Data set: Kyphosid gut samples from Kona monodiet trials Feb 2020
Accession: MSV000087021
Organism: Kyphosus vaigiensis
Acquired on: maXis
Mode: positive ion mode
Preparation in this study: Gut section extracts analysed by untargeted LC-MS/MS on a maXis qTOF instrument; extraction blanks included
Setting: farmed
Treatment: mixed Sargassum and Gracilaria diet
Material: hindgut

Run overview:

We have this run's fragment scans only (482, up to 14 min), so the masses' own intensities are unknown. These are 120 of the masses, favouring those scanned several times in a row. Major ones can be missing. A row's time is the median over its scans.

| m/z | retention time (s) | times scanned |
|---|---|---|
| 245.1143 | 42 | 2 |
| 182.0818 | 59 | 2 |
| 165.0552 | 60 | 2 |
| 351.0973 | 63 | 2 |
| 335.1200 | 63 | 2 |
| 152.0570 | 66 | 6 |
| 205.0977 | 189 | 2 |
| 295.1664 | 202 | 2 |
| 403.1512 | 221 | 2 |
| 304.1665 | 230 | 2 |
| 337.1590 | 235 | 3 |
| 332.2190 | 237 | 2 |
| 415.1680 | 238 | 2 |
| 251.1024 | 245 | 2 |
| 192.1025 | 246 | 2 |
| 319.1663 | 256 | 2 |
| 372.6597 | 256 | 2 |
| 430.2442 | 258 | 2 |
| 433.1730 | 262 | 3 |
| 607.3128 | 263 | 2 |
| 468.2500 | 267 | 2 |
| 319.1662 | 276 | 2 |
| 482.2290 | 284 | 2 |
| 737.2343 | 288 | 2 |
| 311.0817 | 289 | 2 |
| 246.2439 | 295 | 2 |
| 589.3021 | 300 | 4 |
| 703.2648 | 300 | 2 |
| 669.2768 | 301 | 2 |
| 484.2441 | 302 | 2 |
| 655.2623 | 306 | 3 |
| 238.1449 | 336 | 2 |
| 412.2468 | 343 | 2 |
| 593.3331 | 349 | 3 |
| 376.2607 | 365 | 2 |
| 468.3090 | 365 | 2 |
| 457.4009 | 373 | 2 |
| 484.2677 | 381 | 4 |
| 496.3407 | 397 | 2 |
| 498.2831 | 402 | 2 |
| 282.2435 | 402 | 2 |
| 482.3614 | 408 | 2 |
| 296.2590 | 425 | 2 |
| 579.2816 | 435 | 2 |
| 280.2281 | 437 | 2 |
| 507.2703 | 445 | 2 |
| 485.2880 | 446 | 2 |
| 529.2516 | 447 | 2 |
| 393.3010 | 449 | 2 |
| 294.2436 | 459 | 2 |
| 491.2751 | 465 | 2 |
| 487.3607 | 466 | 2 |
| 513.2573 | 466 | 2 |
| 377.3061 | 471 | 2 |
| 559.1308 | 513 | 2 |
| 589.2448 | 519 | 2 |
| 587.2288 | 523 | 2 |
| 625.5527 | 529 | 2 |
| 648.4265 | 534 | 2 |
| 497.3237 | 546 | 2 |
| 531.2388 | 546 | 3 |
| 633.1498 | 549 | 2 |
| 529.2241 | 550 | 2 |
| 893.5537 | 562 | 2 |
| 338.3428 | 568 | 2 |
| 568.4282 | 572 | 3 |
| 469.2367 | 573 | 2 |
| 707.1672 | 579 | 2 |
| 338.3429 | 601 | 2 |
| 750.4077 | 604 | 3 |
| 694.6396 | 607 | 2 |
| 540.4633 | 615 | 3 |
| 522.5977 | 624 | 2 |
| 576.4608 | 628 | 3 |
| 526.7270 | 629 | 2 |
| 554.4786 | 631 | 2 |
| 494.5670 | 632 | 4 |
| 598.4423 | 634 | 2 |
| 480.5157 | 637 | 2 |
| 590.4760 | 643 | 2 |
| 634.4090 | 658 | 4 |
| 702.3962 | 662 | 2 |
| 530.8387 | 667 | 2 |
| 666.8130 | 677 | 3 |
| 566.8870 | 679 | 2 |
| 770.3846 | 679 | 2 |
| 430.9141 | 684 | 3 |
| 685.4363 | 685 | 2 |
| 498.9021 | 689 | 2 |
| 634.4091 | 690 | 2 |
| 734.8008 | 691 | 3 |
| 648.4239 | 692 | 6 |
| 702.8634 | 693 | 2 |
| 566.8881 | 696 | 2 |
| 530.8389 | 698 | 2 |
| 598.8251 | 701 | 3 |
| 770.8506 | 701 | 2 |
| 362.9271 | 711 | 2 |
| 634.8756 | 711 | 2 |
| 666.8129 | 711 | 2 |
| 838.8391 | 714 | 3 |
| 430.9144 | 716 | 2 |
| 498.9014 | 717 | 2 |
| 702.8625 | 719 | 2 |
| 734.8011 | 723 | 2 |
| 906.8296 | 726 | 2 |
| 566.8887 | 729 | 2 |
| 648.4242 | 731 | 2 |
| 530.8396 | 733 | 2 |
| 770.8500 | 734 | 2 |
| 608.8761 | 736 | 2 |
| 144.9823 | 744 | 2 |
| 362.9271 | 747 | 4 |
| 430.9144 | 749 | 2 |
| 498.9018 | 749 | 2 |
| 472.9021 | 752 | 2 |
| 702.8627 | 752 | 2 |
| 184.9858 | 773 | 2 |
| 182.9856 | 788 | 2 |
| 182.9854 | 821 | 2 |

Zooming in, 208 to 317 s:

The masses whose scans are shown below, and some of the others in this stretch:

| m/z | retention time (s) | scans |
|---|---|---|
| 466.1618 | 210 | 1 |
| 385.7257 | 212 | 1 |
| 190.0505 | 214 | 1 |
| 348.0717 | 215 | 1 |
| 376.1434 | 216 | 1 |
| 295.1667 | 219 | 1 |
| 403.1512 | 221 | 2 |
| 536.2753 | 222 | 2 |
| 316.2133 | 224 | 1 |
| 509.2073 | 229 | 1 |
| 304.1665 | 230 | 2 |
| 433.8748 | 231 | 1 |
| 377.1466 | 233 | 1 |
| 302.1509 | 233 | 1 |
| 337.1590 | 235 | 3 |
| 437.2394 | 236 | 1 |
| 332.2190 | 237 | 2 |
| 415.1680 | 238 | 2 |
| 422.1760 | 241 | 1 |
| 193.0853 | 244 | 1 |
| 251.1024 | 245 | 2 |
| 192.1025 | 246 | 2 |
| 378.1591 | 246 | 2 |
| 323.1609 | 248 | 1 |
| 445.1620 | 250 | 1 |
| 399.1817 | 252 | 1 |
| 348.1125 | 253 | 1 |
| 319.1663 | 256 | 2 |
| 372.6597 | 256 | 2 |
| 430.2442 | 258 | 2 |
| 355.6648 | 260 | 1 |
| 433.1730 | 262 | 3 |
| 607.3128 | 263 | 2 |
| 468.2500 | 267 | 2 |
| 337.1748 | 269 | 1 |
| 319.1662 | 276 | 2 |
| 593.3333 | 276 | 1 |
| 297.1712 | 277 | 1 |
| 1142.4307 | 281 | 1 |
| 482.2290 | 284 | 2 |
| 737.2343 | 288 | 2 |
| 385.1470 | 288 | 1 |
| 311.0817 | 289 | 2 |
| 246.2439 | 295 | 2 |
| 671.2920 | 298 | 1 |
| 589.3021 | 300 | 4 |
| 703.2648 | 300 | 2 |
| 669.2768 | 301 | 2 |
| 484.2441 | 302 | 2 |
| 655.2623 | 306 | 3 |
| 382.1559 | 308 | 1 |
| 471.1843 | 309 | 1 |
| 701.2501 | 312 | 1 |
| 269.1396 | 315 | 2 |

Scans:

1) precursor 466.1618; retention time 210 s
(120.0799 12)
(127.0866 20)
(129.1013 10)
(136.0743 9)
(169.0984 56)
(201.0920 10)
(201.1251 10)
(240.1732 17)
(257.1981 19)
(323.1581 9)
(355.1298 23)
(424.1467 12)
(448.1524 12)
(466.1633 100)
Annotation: Small ions: 120.0799 C8H10N+. Often a marker: 120.0799 (phenylalanine immonium); isomers are possible. No confident formula. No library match.

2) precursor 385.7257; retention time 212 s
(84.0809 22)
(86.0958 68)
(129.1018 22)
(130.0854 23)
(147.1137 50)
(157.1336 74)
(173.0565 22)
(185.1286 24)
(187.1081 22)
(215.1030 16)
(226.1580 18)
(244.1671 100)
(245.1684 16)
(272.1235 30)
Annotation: Small ions: 86.0958 C5H12N+, 84.0809 C5H10N+. Often a marker: 86.0958 (leucine or isoleucine immonium), 84.0809 (lysine or pipecolate immonium); isomers are possible. No confident formula. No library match.

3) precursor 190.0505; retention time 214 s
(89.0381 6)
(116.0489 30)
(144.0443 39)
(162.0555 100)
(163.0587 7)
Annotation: C10H7NO3, seen as [M+H]+. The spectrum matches Kynurenic acid, O=C(O)c1cc(=O)c2ccccc2[nH]1 (MSI level 2). Alternative with the same formula: 1-oxo-1,2-dihydroisoquinoline-3-carboxylic acid (O=C(O)c1cc2ccccc2c(=O)[nH]1).
Peak assignments: 162.0555 C9H8NO2+ (CO lost); 144.0443 C9H6NO+ (CH2O2 lost); 116.0489 C8H6N+ (C2H2O3 lost); 89.0381 C7H5+ (C3H3NO3 lost)

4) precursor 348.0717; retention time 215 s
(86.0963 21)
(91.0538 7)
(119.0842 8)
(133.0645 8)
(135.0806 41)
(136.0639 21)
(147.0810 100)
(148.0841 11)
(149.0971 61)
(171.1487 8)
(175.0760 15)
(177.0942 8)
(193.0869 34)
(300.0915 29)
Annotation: Small ions: 135.0806 C9H11O+, 91.0538 C7H7+, 86.0963 C5H12N+. Often a marker: 86.0963 (leucine or isoleucine immonium); isomers are possible. No confident formula. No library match.

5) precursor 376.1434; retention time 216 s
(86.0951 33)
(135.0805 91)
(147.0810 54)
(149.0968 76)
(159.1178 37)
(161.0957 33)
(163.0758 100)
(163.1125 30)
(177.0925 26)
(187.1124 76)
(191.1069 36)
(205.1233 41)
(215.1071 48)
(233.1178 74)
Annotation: Likely formula C16H25NO7S ([M+H]+, ion C16H26NO7S+). Confidence 0.75.
Peak assignments: 233.1178 C14H17O3+; 215.1071 C14H15O2+; 205.1233 C13H17O2+ (C3H9NO5S lost); 191.1069 C12H15O2+ (C4H11NO5S lost); 187.1124 C13H15O+; 163.1125 C11H15O+; 163.0758 C10H11O2+; 161.0957 C11H13O+; 149.0968 C10H13O+; 147.0810 C10H11O+; 135.0805 C9H11O+

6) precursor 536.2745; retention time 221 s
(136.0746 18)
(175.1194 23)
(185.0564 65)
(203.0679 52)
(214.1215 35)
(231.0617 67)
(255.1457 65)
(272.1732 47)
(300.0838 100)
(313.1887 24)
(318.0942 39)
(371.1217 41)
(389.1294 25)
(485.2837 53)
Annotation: No confident formula. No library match.

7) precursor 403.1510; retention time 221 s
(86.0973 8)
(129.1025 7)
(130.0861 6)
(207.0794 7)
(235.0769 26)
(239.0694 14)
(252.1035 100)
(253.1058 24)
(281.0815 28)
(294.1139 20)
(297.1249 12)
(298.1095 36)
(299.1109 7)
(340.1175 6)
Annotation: Ion formula probably C20H23N2O7+.

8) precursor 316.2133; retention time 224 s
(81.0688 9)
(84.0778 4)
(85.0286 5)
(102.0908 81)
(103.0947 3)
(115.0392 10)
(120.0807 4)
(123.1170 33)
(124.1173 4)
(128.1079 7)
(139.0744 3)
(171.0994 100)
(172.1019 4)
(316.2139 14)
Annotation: Ion formula probably C16H30NO5+. Confidence 0.60.
Candidates for C16H29NO5 [M+H]+, with the chance of each: COC(=O)CCC(=O)OCCN1C(C)(C)CC(O)CC1(C)C (24%); other (76%)
Peak assignments: 316.2139 C16H30NO5+ precursor; 128.1079 C7H14NO+ (C9H16O4 lost); 123.1170 C9H15+ (C7H15NO5 lost); 120.0807 C8H10N+; 115.0392 C5H7O3+; 102.0908 C5H12NO+; 85.0286 C4H5O2+

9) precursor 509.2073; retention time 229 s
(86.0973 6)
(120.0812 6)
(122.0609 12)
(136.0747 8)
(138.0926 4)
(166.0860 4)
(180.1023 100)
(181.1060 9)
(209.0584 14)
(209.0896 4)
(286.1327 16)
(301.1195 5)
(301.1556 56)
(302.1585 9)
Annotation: Small ions: 122.0609 C7H8NO+, 120.0812 C8H10N+, 86.0973 C5H12N+. No confident formula. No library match.

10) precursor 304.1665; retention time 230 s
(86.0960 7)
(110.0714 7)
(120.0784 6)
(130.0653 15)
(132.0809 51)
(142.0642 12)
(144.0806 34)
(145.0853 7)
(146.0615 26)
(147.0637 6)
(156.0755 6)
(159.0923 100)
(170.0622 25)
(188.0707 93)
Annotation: Tentatively Val-trp, CC(C)C(N)C(=O)NC(Cc1c[nH]c2ccccc12)C(=O)O or a related isomer (C16H21N3O3, [M+H]+). Confidence 0.60. Likely class: Carboxylic acids and derivatives.
Peak assignments: 188.0707 C11H10NO2+ (C5H12N2O lost); 159.0923 C10H11N2+ (C6H11NO3 lost); 144.0806 C10H10N+ (C6H12N2O3 lost); 142.0642 C10H8N+ (C6H14N2O3 lost); 132.0809 C9H10N+ (C7H12N2O3 lost); 130.0653 C9H8N+ (C7H14N2O3 lost); 110.0714 C5H8N3+ (C11H14O3 lost); 86.0960 C5H12N+

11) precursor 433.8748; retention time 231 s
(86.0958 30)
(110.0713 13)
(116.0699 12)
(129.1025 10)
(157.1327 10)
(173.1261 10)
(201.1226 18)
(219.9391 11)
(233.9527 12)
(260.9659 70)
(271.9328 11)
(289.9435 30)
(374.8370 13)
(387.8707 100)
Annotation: Small ions: 129.1025 C6H13N2O+, 116.0699 C5H10NO2+, 86.0958 C5H12N+. Often a marker: 86.0958 (leucine or isoleucine immonium); isomers are possible. No confident formula. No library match.

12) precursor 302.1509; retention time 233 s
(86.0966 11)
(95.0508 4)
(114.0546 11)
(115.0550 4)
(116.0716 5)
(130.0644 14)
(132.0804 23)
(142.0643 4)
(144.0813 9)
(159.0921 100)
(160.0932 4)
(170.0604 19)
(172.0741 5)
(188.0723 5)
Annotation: Likely trp-pro, NC(Cc1c[nH]c2ccccc12)C(=O)N1CCCC1C(=O)O or a close isomer (C16H19N3O3, [M+H]+). Confidence 0.83. Likely class: Carboxylic acids and derivatives.
Peak assignments: 170.0604 C11H8NO+ (C5H12N2O2 lost); 159.0921 C10H11N2+ (C6H9NO3 lost); 144.0813 C10H10N+ (C6H10N2O3 lost); 132.0804 C9H10N+ (C7H10N2O3 lost); 130.0644 C9H8N+ (C7H12N2O3 lost); 114.0546 C5H8NO2+ (C11H12N2O lost); 86.0966 C5H12N+

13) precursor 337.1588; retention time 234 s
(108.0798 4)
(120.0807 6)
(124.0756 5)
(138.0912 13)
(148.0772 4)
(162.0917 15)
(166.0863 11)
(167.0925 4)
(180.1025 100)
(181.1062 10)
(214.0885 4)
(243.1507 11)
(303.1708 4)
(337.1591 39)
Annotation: Ion formula probably C17H25N2O3S+. Confidence 0.69.
Peak assignments: 337.1591 C17H25N2O3S+ precursor; 180.1025 C10H14NO2+ (C7H11NOS lost); 166.0863 C9H12NO2+ (C8H13NOS lost); 162.0917 C10H12NO+ (C7H13NO2S lost); 138.0912 C8H12NO+ (C9H13NO2S lost); 124.0756 C7H10NO+; 120.0807 C8H10N+

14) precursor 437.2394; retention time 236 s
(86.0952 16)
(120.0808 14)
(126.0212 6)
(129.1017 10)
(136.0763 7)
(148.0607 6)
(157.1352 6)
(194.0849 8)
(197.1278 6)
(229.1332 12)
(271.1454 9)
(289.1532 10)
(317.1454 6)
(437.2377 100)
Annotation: Likely formula C21H32N4O6 ([M+H]+, ion C21H33N4O6+). Confidence 0.87. Likely class: Polypeptides. A better scan would help confirm this.
Peak assignments: 437.2377 C21H33N4O6+ precursor; 317.1454 C12H21N4O6+ (C9H12 lost); 289.1532 C16H21N2O3+ (C5H12N2O3 lost); 271.1454 C16H19N2O2+ (C5H14N2O4 lost); 229.1332 C14H17N2O+; 197.1278 C10H17N2O2+; 194.0849 C13H10N2+•; 148.0607 C5H10NO4+; 136.0763 C8H10NO+; 129.1017 C6H13N2O+; 120.0808 C8H10N+

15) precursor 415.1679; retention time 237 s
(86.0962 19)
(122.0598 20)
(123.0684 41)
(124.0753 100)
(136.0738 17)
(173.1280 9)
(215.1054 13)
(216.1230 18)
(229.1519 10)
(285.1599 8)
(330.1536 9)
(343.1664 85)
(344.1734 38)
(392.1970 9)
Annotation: Small ions: 86.0962 C5H12N+. Often a marker: 86.0962 (leucine or isoleucine immonium); isomers are possible. No confident formula. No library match.

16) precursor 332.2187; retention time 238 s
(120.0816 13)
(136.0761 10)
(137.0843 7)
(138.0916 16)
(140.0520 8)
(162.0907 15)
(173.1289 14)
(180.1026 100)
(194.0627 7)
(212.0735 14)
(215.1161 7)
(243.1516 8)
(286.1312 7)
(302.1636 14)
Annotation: Likely formula C15H29N3O5 ([M+H]+, ion C15H30N3O5+). A better scan would help confirm this. Confidence 0.90.
Candidates for C15H29N3O5 [M+H]+, with the chance of each: Ile-Ser-Ile, CCC(C)C(N)C(=O)NC(CO)C(=O)NC(C(=O)O)C(C)CC (9%); Leu-Ser-Leu, CC(C)CC(N)C(=O)NC(CO)C(=O)NC(CC(C)C)C(=O)O (5%); Ile-Ser-Leu, CCC(C)C(N)C(=O)NC(CO)C(=O)NC(CC(C)C)C(=O)O (4%); Leu-Ser-Ile, CCC(C)C(NC(=O)C(CO)NC(=O)C(N)CC(C)C)C(=O)O (3%); other (79%)
Peak assignments: 180.1026 C10H14NO2+; 173.1289 C8H17N2O2+ (C7H13NO3 lost); 162.0907 C10H12NO+; 138.0916 C8H12NO+ (C7H18N2O4 lost); 136.0761 C8H10NO+; 120.0816 C8H10N+

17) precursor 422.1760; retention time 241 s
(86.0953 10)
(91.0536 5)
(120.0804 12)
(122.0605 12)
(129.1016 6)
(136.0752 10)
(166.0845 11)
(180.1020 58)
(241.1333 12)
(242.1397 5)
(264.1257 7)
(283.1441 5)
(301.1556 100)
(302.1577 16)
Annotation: Ion formula probably C20H28N3O5S+. Confidence 0.62.
Peak assignments: 301.1556 C17H21N2O3+ (C3H7NO2S lost); 283.1441 C17H19N2O2+ (C3H9NO3S lost); 264.1257 C11H22NO4S+ (C9H6N2O lost); 242.1397 C12H20NO4+ (C8H8N2OS lost); 241.1333 C15H17N2O+ (C5H11NO4S lost); 180.1020 C10H14NO2+; 136.0752 C8H10NO+; 129.1016 C6H13N2O+; 122.0605 C7H8NO+; 120.0804 C8H10N+; 91.0536 C7H7+

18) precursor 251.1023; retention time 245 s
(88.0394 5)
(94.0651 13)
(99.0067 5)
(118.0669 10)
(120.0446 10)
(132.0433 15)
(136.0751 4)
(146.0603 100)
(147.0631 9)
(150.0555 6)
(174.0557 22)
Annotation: C12H14N2O4, [M+H]+: C(=O)(CC(NC(C)=O)C(=O)O)c1ccccc1N or an isomer (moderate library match).
Peak assignments: 174.0557 C10H8NO2+ (C2H7NO2 lost); 150.0555 C8H8NO2+ (C4H7NO2 lost); 146.0603 C9H8NO+ (C3H7NO3 lost); 136.0751 C8H10NO+ (C4H5NO3 lost); 132.0433 C8H6NO+ (C4H9NO3 lost); 120.0446 C7H6NO+ (C5H9NO3 lost); 99.0067 C4H3O3+ (C8H12N2O lost); 94.0651 C6H8N+ (C6H7NO4 lost); 88.0394 C3H6NO2+ (C9H9NO2 lost)

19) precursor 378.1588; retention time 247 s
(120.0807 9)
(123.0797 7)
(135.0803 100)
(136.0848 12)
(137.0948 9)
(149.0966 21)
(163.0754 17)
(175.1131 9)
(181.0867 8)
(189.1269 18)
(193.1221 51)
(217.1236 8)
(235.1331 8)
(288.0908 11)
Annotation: Small ions: 149.0966 C10H13O+, 120.0807 C8H10N+. Formula candidates: C19H25ClN3O3+, score 0.29. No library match.

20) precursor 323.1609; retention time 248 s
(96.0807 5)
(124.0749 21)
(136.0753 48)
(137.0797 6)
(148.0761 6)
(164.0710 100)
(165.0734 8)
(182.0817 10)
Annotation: Ion formula probably C16H23N2O5+. Confidence 0.51.
Peak assignments: 182.0817 C9H12NO3+ (C7H11NO2 lost); 164.0710 C9H10NO2+ (C7H13NO3 lost); 148.0761 C9H10NO+ (C7H13NO4 lost); 136.0753 C8H10NO+ (C8H13NO4 lost); 124.0749 C7H10NO+ (C9H13NO4 lost); 96.0807 C6H10N+

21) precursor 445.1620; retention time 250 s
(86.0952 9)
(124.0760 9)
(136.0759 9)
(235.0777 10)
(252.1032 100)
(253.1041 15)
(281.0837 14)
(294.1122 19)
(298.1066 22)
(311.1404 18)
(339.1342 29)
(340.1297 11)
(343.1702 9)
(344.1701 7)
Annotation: Small ions: 136.0759 C8H10NO+, 124.0760 C7H10NO+. No confident formula. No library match.

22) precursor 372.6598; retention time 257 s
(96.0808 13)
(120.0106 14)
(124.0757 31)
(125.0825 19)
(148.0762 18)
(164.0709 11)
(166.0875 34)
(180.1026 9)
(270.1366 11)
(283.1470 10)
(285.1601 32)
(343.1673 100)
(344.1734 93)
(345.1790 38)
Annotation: Small ions: 96.0808 C6H10N+. No confident formula. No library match.

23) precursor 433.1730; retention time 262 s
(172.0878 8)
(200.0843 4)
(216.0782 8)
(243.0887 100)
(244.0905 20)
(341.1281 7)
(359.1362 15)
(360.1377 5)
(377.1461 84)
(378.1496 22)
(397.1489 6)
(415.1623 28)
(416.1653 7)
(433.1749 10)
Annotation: Likely formula C20H24N4O7 ([M+H]+, ion C20H25N4O7+). Confidence 0.98. Likely class: Pteridines and derivatives.
Candidates for C20H24N4O7 [M+H]+, with the chance of each: CCC(=O)OC(Cn1c2nc(=O)[nH]c(=O)c-2nc2cc(C)c(C)cc21)C(O)C(O)CO (12%); CCC(=O)OCC(O)C(O)C(O)Cn1c2nc(=O)[nH]c(=O)c-2nc2cc(C)c(C)cc21 (in silico) (5%); CCC(=O)n1c(=O)nc2n(CC(O)C(O)C(O)CO)c3cc(C)c(C)cc3nc-2c1=O (in silico) (3%); other (80%)
Peak assignments: 433.1749 C20H25N4O7+ precursor; 415.1623 C20H23N4O6+ (H2O lost); 397.1489 C20H21N4O5+ (2 H2O lost); 377.1461 C17H21N4O6+ (C3H4O lost)

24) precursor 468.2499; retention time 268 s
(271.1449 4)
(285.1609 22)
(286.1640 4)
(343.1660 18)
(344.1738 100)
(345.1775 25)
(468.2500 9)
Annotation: Composition C26H34N3O5+; not identified further. May be an in-source fragment. Confidence 0.92.
Peak assignments: 344.1738 C19H24N2O4+•; 343.1660 C19H23N2O4+ (C7H11NO lost); 285.1609 C17H21N2O2+ (C9H13NO3 lost); 271.1449 C16H19N2O2+ (C10H15NO3 lost)

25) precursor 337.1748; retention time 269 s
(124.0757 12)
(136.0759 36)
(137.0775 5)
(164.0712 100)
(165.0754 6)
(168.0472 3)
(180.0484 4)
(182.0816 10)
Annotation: Ion formula probably C17H25N2O5+. Confidence 0.54.
Peak assignments: 182.0816 C9H12NO3+ (C8H13NO2 lost); 164.0712 C9H10NO2+ (C8H15NO3 lost); 136.0759 C8H10NO+; 124.0757 C7H10NO+

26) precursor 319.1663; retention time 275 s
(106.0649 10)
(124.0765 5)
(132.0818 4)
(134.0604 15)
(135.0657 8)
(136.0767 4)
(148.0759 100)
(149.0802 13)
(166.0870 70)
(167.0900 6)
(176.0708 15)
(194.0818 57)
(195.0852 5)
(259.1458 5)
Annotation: Likely formula C17H22N2O4 ([M+H]+, ion C17H23N2O4+). Confidence 0.88.
Peak assignments: 194.0818 C10H12NO3+ (C7H11NO lost); 176.0708 C10H10NO2+ (C7H13NO2 lost); 166.0870 C9H12NO2+ (C8H11NO2 lost); 148.0759 C9H10NO+ (C8H13NO3 lost); 135.0657 C5H11O4+ (C12H12N2 lost); 134.0604 C8H8NO+ (C9H15NO3 lost); 124.0765 C7H10NO+ (C10H13NO3 lost); 106.0649 C7H8N+

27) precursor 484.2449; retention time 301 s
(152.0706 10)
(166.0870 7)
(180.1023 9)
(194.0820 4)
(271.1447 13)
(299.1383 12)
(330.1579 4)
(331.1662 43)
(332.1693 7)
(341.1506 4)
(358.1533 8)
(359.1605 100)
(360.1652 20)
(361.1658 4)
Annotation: Likely formula C26H33N3O6 ([M+H]+, ion C26H34N3O6+). Confidence 0.93. Likely class: Tetrapyrroles and derivatives.
Peak assignments: 359.1605 C19H23N2O5+ (C7H11NO lost); 331.1662 C18H23N2O4+ (C8H11NO2 lost); 299.1383 C17H19N2O3+ (C9H15NO3 lost); 271.1447 C16H19N2O2+; 194.0820 C10H12NO3+; 180.1023 C10H14NO2+; 166.0870 C9H12NO2+; 152.0706 C8H10NO2+

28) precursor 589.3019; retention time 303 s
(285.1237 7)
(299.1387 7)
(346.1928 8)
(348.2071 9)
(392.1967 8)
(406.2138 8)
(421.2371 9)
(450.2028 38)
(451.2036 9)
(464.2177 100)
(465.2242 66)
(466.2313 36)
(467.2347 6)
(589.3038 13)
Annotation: Likely formula C33H40N4O6 ([M+H]+, ion C33H41N4O6+). Confidence 0.97. Likely class: Tetrapyrroles and derivatives.
Candidates for C33H40N4O6 [M+H]+, with the chance of each: CC=C1C(=CC2=NC(=Cc3[nH]c(CC4NC(=O)C(CC)=C4C)c(C)c3CCC(=O)O)C(CCC(=O)O)=C2C)NC(=O)C1C (in silico) (13%); other (87%)
Peak assignments: 589.3038 C33H41N4O6+ precursor; 466.2313 C26H32N3O5+ (C7H9NO lost); 465.2242 C28H33O6+ (C5H8N4 lost); 464.2177 C26H30N3O5+ (C7H11NO lost); 450.2028 C25H28N3O5+ (C8H13NO lost); 392.1967 C23H26N3O3+ (C10H15NO3 lost); 348.2071 C22H26N3O+; 299.1387 C17H19N2O3+; 285.1237 C16H17N2O3+

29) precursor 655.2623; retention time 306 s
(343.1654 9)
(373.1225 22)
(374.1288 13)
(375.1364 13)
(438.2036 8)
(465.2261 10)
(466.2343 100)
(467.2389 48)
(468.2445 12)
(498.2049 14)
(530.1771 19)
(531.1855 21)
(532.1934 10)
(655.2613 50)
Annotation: Formula C35H37F3N2O7 ([M+H]+), rings plus double bonds: 17. No structure assigned.
Peak assignments: 655.2613 C35H38F3N2O7+ precursor; 530.1771 C28H27F3NO6+ (C7H11NO lost)

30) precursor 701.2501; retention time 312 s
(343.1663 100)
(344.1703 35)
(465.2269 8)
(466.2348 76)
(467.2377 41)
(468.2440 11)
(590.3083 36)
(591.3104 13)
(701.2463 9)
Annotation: Formula candidates: C38H43BrFN4O3+, score 0.43; C35H44BrF2N4O4+, score 0.29. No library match.

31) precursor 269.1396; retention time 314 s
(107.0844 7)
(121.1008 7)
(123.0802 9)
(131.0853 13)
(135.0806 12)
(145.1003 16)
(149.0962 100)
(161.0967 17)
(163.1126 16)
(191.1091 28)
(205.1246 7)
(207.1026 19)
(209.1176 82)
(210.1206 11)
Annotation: Likely formula C14H20O5 ([M+H]+, ion C14H21O5+). Confidence 0.96.
Candidates for C14H20O5 [M+H]+, with the chance of each: 3,4-dimethyl-5-carboxyethyl-2-furanpentanoic acid, Cc1c(CCCCC(=O)O)oc(CCC(=O)O)c1C (38%); CC(=O)C1CCC(C)C2CCC3(C)OOC12C(=O)O3 (10%); 2-[2-(carboxymethyl)-5-hydroxy-2-adamantyl]acetic acid, O=C(O)CC1(CC(=O)O)C2CC3CC1CC(O)(C3)C2 (5%); CC1CCC2CC(=O)OC3OC4(C)CCC1C23OO4 (4%); other (43%)
Peak assignments: 209.1176 C12H17O3+ (C2H4O2 lost); 207.1026 C12H15O3+ (C2H6O2 lost); 163.1126 C11H15O+ (C3H6O4 lost); 161.0967 C11H13O+ (C3H8O4 lost); 149.0962 C10H13O+ (C4H8O4 lost); 145.1003 C11H13+ (C3H8O5 lost); 135.0806 C9H11O+ (C5H10O4 lost); 131.0853 C10H11+ (C4H10O5 lost); 123.0802 C8H11O+ (C6H10O4 lost); 121.1008 C9H13+ (C5H8O5 lost)

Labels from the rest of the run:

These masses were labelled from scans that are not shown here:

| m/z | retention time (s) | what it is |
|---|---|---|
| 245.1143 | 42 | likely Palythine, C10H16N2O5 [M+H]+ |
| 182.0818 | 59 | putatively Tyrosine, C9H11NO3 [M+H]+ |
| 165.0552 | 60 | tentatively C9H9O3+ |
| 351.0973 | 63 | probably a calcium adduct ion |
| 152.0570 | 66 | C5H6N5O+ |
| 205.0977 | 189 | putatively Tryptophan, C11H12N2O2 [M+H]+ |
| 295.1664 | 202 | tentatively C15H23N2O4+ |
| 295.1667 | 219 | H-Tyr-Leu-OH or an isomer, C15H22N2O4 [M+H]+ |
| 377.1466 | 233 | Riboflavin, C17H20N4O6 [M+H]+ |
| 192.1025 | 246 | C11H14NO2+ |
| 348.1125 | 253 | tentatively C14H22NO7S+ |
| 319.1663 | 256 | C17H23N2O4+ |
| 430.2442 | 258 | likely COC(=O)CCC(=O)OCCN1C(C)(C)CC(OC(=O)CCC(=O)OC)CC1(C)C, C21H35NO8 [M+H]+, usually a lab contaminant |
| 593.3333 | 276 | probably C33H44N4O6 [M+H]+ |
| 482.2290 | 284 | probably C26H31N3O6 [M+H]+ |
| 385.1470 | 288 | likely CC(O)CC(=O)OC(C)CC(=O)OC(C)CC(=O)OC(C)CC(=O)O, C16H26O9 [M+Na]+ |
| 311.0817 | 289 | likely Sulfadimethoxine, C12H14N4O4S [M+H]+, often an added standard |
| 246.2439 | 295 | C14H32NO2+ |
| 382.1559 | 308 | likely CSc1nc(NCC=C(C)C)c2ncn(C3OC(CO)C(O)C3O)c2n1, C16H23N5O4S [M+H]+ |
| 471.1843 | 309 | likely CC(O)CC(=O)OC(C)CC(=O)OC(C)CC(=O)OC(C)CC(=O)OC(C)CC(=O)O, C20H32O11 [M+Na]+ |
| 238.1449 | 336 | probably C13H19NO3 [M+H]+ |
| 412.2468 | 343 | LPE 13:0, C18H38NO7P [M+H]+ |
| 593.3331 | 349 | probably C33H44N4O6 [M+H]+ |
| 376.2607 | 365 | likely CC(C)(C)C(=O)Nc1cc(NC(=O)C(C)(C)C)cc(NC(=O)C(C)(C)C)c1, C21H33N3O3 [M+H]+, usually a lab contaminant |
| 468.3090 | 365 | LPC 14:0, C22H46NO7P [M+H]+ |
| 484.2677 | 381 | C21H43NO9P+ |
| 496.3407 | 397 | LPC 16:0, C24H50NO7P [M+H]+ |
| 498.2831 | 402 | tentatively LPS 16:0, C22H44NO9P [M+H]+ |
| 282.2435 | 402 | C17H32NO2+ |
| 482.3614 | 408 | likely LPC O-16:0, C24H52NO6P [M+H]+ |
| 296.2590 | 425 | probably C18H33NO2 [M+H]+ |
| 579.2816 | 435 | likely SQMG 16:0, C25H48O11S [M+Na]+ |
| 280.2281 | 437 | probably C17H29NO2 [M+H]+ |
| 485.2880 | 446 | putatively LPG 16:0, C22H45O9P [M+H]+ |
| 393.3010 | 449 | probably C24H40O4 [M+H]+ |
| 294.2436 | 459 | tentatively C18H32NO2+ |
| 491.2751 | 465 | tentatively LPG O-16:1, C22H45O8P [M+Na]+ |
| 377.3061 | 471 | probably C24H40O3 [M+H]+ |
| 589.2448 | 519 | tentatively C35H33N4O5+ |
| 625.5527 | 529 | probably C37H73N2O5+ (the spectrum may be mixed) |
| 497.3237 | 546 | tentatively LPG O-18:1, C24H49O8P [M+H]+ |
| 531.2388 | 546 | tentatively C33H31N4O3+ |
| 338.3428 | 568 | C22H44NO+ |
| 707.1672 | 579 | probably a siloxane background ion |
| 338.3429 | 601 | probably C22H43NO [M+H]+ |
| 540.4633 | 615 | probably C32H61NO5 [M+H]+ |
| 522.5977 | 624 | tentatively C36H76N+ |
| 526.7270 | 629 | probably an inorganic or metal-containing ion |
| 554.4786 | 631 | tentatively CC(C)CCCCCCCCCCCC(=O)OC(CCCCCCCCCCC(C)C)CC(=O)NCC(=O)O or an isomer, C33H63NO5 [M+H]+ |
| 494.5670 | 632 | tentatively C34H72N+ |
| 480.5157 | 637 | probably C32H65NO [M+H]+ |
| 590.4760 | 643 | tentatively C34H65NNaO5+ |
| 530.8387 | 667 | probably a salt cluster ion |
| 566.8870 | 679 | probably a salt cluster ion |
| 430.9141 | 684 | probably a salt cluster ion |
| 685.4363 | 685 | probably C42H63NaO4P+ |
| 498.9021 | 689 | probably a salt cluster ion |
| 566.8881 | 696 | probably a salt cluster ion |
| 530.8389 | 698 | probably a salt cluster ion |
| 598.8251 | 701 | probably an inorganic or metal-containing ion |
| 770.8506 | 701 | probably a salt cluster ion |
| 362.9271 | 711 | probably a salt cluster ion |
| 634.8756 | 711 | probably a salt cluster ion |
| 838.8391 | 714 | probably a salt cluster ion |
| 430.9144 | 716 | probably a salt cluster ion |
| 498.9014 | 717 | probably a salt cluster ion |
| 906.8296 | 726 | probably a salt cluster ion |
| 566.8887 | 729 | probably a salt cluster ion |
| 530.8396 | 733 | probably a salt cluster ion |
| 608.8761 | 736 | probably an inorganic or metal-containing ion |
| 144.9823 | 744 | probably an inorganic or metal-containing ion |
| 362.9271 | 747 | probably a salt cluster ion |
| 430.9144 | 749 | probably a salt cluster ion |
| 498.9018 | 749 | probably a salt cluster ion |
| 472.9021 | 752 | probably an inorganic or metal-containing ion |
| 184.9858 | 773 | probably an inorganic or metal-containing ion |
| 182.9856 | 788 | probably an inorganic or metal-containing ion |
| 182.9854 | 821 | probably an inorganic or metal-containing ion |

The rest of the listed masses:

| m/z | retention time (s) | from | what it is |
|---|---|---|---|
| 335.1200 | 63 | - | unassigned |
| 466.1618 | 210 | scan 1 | unassigned |
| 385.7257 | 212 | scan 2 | unassigned |
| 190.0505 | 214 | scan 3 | putatively Kynurenic acid or an isomer, C10H7NO3 [M+H]+ |
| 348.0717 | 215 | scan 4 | unassigned |
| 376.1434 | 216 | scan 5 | probably C16H25NO7S [M+H]+ |
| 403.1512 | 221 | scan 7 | tentatively C20H23N2O7+ |
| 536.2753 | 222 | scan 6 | unassigned |
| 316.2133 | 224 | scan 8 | tentatively C16H30NO5+ |
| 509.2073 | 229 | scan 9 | unassigned |
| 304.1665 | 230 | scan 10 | tentatively Val-trp or an isomer, C16H21N3O3 [M+H]+ |
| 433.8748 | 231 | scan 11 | unassigned |
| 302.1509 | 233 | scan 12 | likely trp-pro or an isomer, C16H19N3O3 [M+H]+ |
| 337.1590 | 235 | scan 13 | tentatively C17H25N2O3S+ |
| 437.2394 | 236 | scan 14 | probably C21H32N4O6 [M+H]+ |
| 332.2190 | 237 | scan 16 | probably C15H29N3O5 [M+H]+ |
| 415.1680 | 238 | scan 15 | unassigned |
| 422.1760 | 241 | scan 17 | tentatively C20H28N3O5S+ |
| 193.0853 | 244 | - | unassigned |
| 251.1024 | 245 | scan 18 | tentatively CC(=O)NC(CC(=O)c1ccccc1N)C(=O)O or an isomer, C12H14N2O4 [M+H]+ |
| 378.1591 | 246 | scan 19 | unassigned |
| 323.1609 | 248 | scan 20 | tentatively C16H23N2O5+ |
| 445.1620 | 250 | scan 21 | unassigned |
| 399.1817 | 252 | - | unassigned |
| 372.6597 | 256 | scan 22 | unassigned |
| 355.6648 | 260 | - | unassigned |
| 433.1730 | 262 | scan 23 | probably C20H24N4O7 [M+H]+ |
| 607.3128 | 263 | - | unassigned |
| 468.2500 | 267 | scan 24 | probably C26H34N3O5+ |
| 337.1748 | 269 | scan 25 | tentatively C17H25N2O5+ |
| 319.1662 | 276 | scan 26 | probably C17H22N2O4 [M+H]+ |
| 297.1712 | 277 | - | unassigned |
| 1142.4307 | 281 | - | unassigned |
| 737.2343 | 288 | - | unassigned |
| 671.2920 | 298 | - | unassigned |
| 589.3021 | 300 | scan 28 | probably C33H40N4O6 [M+H]+ |
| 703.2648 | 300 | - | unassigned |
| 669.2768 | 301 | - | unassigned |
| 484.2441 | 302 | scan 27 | probably C26H33N3O6 [M+H]+ |
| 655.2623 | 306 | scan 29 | probably C35H37F3N2O7 [M+H]+ |
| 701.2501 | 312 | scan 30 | unassigned |
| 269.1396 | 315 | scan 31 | probably C14H20O5 [M+H]+ |
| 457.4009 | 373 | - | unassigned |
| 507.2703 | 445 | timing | probably [M+Na]+ of the molecule that gives 485.2880 (putatively LPG 16:0) |
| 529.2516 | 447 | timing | probably [M+2Na-H]+ of the molecule that gives 485.2880 (putatively LPG 16:0) |
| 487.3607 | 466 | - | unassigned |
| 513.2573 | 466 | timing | probably [M+2Na-H]+ of the molecule that gives 491.2751 (tentatively LPG O-16:1) |
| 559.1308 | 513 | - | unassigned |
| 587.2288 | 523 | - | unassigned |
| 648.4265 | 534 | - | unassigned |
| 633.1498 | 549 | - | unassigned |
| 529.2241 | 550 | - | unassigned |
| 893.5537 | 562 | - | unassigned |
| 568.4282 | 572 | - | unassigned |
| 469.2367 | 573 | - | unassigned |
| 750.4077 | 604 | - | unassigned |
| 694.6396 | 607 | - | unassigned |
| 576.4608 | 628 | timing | probably [M+Na]+ of the molecule that gives 554.4786 (C33H63NO5) |
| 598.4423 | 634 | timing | probably [M+2Na-H]+ of the molecule that gives 554.4786 (C33H63NO5) |
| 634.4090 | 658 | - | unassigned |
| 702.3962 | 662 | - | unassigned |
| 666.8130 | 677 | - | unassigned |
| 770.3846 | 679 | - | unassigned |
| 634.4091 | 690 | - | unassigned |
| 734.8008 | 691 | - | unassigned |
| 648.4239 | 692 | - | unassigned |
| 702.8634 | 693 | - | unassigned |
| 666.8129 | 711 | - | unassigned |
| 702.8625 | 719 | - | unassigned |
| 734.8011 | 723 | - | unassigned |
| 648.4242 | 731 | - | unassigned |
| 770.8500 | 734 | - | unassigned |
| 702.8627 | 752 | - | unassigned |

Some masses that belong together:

- At 446 s, 3 masses probably come from one molecule, putatively LPG 16:0 (C22H45O9P): 485.2880 [M+H]+, 507.2703 [M+Na]+ and 529.2516 [M+2Na-H]+.
- At 465 s, 2 masses probably come from one molecule, tentatively LPG O-16:1 (C22H45O8P): 491.2751 [M+Na]+ and 513.2573 [M+2Na-H]+.
- At 631 s, 3 masses probably come from one molecule, tentatively CC(C)CCCCCCCCCCCC(=O)OC(CCCCCCCCCCC(C)C)CC(=O)NCC(=O)O or an isomer (C33H63NO5): 554.4786 [M+H]+, 576.4608 [M+Na]+ and 598.4423 [M+2Na-H]+.